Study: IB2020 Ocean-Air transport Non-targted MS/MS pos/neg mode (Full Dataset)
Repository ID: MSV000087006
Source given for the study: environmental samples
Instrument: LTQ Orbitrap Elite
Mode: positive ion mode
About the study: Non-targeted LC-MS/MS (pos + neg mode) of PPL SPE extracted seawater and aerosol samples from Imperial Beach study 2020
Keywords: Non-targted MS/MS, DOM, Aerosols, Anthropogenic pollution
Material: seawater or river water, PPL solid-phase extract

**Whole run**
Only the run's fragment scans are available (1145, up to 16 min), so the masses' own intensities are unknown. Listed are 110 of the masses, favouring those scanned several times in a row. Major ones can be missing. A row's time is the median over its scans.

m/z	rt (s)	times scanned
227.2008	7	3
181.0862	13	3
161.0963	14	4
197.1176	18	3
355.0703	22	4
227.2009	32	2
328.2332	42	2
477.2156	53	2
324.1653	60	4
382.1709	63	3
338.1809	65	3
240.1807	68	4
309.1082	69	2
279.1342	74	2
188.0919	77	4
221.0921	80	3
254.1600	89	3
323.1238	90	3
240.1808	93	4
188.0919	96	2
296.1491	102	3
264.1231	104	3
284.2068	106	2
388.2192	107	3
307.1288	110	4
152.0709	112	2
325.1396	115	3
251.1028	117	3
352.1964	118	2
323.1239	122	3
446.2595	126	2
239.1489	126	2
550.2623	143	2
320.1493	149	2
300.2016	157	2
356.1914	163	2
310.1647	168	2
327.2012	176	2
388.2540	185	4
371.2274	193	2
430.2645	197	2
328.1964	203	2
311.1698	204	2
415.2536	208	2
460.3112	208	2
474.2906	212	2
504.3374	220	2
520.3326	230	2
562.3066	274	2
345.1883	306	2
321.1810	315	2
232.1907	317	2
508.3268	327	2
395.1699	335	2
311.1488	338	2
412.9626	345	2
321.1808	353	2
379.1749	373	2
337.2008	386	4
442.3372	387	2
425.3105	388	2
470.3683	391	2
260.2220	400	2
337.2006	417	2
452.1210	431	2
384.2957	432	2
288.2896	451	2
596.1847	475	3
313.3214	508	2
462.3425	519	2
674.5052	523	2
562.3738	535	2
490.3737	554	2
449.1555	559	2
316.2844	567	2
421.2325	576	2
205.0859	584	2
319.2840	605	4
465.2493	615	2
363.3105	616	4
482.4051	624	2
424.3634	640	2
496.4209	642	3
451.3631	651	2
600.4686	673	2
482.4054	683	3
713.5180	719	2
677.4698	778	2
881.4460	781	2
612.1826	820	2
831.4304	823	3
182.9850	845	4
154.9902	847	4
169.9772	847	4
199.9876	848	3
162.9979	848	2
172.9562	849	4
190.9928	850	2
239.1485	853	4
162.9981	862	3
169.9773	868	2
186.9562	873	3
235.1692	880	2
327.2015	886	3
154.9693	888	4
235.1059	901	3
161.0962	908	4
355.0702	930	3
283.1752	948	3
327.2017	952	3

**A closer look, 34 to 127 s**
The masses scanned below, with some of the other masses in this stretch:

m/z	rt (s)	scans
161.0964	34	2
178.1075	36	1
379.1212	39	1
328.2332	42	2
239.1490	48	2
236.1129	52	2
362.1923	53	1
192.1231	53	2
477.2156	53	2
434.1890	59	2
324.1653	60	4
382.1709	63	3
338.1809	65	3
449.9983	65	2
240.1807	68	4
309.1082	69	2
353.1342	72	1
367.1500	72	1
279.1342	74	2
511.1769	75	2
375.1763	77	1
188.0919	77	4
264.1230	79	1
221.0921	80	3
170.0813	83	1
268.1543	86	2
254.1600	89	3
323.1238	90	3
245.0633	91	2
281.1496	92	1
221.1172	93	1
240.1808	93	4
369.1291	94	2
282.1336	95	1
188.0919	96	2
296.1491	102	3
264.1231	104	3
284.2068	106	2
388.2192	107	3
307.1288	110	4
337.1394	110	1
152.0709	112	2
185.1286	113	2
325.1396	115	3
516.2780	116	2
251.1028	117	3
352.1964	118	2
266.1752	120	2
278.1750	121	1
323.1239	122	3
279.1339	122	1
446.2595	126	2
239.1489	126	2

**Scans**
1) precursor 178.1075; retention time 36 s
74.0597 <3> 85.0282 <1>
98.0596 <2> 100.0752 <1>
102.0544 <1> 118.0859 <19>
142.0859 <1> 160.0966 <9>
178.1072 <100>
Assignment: Ion C7H16NO4+, likely [M+H]+ of C7H15NO4; structure open.
Fragment ions: 178.1072: C7H16NO4+ precursor; 160.0966: C7H14NO3+; 142.0859: C7H12NO2+; 118.0859: C5H12NO2+; 102.0544: C4H8NO2+; 100.0752: C5H10NO+; 98.0596: C5H8NO+; 85.0282: C4H5O2+; 74.0597: C3H8NO+

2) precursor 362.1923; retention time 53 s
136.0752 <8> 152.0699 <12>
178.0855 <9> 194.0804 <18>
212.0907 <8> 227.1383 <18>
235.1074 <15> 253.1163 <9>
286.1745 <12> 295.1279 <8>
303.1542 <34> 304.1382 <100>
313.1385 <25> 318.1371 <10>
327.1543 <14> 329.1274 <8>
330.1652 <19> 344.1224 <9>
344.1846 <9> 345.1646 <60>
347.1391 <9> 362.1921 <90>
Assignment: The ion is C15H28N3O7+.
Fragment ions: 362.1921: C15H28N3O7+ precursor; 345.1646: C15H25N2O7+; 330.1652: C14H24N3O6+; 327.1543: C15H23N2O6+; 313.1385: C14H21N2O6+; 304.1382: C13H22NO7+; 303.1542: C13H23N2O6+; 295.1279: C14H19N2O5+; 286.1745: C13H24N3O4+; 235.1074: C12H15N2O3+; 227.1383: C11H19N2O3+; 212.0907: C10H14NO4+; 194.0804: C10H12NO3+; 178.0855: C10H12NO2+; 152.0699: C8H10NO2+; 136.0752: C8H10NO+

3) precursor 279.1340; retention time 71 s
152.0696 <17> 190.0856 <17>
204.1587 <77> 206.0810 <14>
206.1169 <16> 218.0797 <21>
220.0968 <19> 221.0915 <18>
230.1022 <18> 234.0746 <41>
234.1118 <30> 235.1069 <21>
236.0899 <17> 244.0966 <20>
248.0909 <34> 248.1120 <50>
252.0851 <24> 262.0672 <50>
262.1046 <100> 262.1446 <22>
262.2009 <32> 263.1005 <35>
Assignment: Ion formula probably C14H19N2O4+. This ion alone may not settle the call.

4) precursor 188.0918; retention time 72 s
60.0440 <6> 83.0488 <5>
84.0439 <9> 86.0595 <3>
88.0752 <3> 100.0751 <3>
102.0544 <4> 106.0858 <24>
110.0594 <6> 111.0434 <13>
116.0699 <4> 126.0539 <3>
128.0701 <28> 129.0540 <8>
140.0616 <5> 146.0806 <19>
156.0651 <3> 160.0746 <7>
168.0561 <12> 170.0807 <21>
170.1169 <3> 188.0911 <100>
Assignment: The ion is C8H14NO4+.
Fragment ions: 188.0911: C8H14NO4+ precursor; 170.0807: C8H12NO3+; 156.0651: C7H10NO3+; 146.0806: C6H12NO3+; 129.0540: C6H9O3+; 128.0701: C6H10NO2+; 126.0539: C6H8NO2+; 116.0699: C5H10NO2+; 111.0434: C6H7O2+; 110.0594: C6H8NO+; 106.0858: C4H12NO2+; 102.0544: C4H8NO2+; 100.0751: C5H10NO+; 88.0752: C4H10NO+; 86.0595: C4H8NO+; 84.0439: C4H6NO+; 83.0488: C5H7O+; 60.0440: C2H6NO+

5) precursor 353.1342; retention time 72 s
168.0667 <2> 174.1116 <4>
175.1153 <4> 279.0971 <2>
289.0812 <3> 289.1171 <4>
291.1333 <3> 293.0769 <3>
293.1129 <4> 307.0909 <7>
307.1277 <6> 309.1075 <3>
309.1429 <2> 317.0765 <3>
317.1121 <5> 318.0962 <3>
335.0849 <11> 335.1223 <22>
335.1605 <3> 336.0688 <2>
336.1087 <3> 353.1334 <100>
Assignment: Ion formula probably C16H21N2O7+.
Fragment ions: 353.1334: C16H21N2O7+ precursor; 335.1223: C16H19N2O6+; 318.0962: C16H16NO6+; 317.1121: C16H17N2O5+; 309.1429: C15H21N2O5+; 309.1075: C14H17N2O6+; 307.1277: C15H19N2O5+; 307.0909: C14H15N2O6+; 293.1129: C14H17N2O5+; 291.1333: C15H19N2O4+; 289.1171: C15H17N2O4+; 289.0812: C14H13N2O5+; 279.0971: C13H15N2O5+; 174.1116: C8H16NO3+; 168.0667: C11H8N2+•

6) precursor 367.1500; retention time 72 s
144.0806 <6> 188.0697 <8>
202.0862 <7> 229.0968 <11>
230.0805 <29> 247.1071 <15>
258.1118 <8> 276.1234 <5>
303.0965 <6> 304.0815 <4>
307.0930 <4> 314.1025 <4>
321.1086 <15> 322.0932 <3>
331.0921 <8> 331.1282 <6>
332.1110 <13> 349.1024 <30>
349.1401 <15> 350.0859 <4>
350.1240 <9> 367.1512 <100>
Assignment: Losses from the precursor: H2O + NH3 to 332.1110, 2 H2O to 331.1282. Small ions: 144.0806 C10H10N+.

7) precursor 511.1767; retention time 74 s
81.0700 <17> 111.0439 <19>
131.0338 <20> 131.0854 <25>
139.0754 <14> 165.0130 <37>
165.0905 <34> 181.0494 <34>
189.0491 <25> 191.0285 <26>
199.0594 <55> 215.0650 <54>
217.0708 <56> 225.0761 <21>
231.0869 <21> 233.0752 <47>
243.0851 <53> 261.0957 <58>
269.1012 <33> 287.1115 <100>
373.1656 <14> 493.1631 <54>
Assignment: Small ions: 165.0905 C10H13O2+, 131.0854 C10H11+, 131.0338 C5H7O4+, 111.0439 C6H7O2+, 81.0700 C6H9+.

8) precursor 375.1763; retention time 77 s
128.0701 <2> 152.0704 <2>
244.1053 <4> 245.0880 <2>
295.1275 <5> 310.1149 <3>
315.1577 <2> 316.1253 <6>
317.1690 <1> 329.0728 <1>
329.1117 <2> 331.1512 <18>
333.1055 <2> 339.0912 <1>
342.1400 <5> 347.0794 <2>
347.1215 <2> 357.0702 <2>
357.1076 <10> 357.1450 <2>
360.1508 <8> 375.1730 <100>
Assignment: The ion is C16H27N2O8+. A better scan would help confirm this.

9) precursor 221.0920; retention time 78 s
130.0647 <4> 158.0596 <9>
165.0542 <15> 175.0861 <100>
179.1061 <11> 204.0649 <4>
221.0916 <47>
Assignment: Tentatively Oxindolylalanine, NC(CC1C(=O)Nc2ccccc21)C(=O)O (C11H12N2O3, [M+H]+).
Fragment ions: 221.0916: C11H13N2O3+ precursor; 204.0649: C11H10NO3+; 175.0861: C10H11N2O+; 165.0542: C9H9O3+; 158.0596: C10H8NO+; 130.0647: C9H8N+
Possible structures for C11H12N2O3 [M+H]+ (probability): Oxindolylalanine, NC(CC1C(=O)Nc2ccccc21)C(=O)O: 61%; O=C(O)C1CC2c3ccccc3NOC2N1: 4%; 2-(3-amino-2-oxo-3,4-dihydro-1H-quinolin-4-yl)acetic acid, NC1C(=O)Nc2ccccc2C1CC(=O)O: 4%; O=C(O)C1CC2(O)c3ccccc3NC2N1: 3%; other: 28%

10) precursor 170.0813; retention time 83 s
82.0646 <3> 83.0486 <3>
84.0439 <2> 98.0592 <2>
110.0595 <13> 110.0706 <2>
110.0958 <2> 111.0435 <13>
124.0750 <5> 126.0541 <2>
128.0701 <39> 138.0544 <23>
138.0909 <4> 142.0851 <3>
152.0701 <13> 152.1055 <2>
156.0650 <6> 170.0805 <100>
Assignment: The ion is C8H12NO3+.
Fragment ions: 170.0805: C8H12NO3+ precursor; 156.0650: C7H10NO3+; 152.0701: C8H10NO2+; 142.0851: C7H12NO2+; 138.0544: C7H8NO2+; 128.0701: C6H10NO2+; 126.0541: C6H8NO2+; 124.0750: C7H10NO+; 111.0435: C6H7O2+; 110.0595: C6H8NO+; 98.0592: C5H8NO+; 84.0439: C4H6NO+; 83.0486: C5H7O+; 82.0646: C5H8N+

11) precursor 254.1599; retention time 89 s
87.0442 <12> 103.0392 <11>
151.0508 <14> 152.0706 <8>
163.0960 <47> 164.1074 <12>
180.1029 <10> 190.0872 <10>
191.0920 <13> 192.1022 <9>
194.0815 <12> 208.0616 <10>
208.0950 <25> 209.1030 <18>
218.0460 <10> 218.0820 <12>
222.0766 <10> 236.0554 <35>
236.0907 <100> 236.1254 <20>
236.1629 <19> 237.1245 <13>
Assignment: The ion is C10H24NO6+. A better scan would help confirm this.

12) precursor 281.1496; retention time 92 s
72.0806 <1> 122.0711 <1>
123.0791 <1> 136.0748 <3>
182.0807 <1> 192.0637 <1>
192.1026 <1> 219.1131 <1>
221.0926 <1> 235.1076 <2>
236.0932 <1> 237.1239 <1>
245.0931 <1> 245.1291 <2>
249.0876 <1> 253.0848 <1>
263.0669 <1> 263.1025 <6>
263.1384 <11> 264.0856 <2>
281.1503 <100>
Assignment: Losses from the precursor: H2O to 263.1384, C2H6O to 235.1076. Small ions: 136.0748 C8H10NO+, 122.0711 C6H8N3+, 72.0806 C4H10N+.

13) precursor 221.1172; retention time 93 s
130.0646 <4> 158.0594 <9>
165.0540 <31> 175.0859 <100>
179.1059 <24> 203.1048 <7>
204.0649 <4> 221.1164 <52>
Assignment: Ion formula probably C13H17O3+.

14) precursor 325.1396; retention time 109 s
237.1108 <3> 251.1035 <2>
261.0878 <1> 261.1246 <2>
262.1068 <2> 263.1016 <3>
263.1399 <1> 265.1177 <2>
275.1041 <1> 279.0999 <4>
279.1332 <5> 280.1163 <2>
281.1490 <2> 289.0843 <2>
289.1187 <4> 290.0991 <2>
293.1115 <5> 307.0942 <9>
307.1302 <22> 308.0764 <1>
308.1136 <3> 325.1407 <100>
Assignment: Losses from the precursor: CH4O to 293.1115, 2 H2O to 289.1187, CH2O2 to 279.1332, C2H4O2 to 265.1177.

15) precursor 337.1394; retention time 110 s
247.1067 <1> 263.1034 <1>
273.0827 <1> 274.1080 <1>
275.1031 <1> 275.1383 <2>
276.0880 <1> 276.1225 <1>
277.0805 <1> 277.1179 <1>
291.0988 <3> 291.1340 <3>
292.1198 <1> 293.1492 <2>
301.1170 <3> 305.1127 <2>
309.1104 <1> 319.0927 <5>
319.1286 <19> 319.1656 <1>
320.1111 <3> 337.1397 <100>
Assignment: Ion formula probably C16H21N2O6+.
Fragment ions: 337.1397: C16H21N2O6+ precursor; 320.1111: C16H18NO6+; 319.1286: C16H19N2O5+; 305.1127: C15H17N2O5+; 301.1170: C16H17N2O4+; 293.1492: C15H21N2O4+; 277.1179: C14H17N2O4+; 277.0805: C13H13N2O5+; 276.1225: C15H18NO4+; 275.1383: C15H19N2O3+; 247.1067: C13H15N2O3+

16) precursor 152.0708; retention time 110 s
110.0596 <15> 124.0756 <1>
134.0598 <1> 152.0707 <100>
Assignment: Likely Acetaminophen, CC(=O)Nc1ccc(O)cc1 (C8H9NO2, [M+H]+).
Fragment ions: 152.0707: C8H10NO2+ precursor; 134.0598: C8H8NO+; 124.0756: C7H10NO+; 110.0596: C6H8NO+
Possible structures for C8H9NO2 [M+H]+ (probability): Acetaminophen, CC(=O)Nc1ccc(O)cc1: 89%; other: 11%

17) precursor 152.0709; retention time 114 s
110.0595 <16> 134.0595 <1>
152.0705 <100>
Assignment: Likely Acetaminophen, CC(=O)Nc1ccc(O)cc1 (C8H9NO2, [M+H]+).
Fragment ions: 152.0705: C8H10NO2+ precursor; 134.0595: C8H8NO+; 110.0595: C6H8NO+
Possible structures for C8H9NO2 [M+H]+ (probability): Acetaminophen, CC(=O)Nc1ccc(O)cc1: 89%; other: 11%

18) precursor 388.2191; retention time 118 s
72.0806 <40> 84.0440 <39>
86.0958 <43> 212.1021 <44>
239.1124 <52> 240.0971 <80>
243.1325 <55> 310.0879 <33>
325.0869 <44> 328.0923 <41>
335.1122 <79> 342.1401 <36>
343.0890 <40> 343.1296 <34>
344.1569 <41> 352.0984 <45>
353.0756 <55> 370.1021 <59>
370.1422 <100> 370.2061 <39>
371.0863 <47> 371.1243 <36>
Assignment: The ion is C16H30N5O6+. A better scan would help confirm this.

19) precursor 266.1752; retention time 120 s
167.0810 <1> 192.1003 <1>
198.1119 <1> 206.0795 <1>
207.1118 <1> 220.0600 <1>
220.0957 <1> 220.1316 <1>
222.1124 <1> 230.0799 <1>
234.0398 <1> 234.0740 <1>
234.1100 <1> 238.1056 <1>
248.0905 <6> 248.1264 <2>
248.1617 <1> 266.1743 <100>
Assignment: Ion formula probably C15H24NO3+. A better scan would help confirm this.

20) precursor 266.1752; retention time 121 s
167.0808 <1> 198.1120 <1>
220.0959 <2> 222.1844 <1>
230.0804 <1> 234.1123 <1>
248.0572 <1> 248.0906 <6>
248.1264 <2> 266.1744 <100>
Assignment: Ion formula probably C15H24NO3+. A better scan would help confirm this.

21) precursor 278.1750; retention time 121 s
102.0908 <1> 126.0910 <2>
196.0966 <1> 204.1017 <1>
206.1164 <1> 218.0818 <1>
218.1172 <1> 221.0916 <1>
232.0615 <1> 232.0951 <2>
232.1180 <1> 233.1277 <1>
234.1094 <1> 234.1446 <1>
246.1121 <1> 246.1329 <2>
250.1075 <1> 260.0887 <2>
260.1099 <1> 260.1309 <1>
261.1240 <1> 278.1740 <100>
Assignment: Ion formula probably C16H24NO3+. This spectrum alone may not be enough to confirm it.

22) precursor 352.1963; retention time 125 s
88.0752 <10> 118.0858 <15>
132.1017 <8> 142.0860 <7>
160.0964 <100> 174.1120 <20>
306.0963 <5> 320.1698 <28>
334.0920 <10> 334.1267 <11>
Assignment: Ion C15H30NO8+, likely [M+H]+ of C15H29NO8; structure open.
Fragment ions: 320.1698: C14H26NO7+; 174.1120: C8H16NO3+; 160.0964: C7H14NO3+; 142.0860: C7H12NO2+; 132.1017: C6H14NO2+; 118.0858: C5H12NO2+; 88.0752: C4H10NO+

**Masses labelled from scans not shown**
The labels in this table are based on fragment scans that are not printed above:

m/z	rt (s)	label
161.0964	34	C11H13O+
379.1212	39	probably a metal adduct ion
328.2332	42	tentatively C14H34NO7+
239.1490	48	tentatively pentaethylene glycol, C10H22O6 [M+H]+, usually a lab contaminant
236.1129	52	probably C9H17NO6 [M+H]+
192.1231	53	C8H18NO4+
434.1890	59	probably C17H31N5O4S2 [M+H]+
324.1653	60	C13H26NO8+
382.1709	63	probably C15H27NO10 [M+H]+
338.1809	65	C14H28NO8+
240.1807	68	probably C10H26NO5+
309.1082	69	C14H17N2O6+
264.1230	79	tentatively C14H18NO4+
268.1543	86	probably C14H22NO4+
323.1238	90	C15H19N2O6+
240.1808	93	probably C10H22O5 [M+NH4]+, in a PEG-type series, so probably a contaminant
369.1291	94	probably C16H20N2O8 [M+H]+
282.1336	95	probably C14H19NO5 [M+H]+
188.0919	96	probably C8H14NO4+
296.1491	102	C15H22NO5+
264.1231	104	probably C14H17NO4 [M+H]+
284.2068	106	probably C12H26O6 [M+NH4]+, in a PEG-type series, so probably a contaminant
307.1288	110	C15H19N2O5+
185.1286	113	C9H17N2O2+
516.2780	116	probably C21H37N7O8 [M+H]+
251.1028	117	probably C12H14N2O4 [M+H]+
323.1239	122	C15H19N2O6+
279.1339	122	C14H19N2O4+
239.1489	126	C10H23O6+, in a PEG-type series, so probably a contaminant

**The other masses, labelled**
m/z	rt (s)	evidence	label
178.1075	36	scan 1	probably C7H15NO4 [M+H]+
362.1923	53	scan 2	C15H28N3O7+
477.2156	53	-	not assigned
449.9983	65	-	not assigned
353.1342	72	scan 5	tentatively C16H21N2O7+
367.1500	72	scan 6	not assigned
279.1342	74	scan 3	tentatively C14H19N2O4+
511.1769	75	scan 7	not assigned
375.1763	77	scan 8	probably C16H27N2O8+
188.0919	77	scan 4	C8H14NO4+
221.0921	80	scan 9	tentatively Oxindolylalanine, C11H12N2O3 [M+H]+
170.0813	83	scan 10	C8H12NO3+
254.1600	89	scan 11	probably C10H24NO6+
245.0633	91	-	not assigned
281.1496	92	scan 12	not assigned
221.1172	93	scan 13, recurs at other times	tentatively C13H17O3+ (perhaps background, or a peak's tail)
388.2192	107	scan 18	probably C16H30N5O6+
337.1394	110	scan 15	tentatively C16H21N2O6+
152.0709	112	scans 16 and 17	likely Acetaminophen, C8H9NO2 [M+H]+
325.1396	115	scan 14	not assigned
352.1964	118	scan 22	probably C15H29NO8 [M+H]+
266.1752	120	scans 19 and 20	tentatively C15H24NO3+
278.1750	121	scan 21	tentatively C16H24NO3+
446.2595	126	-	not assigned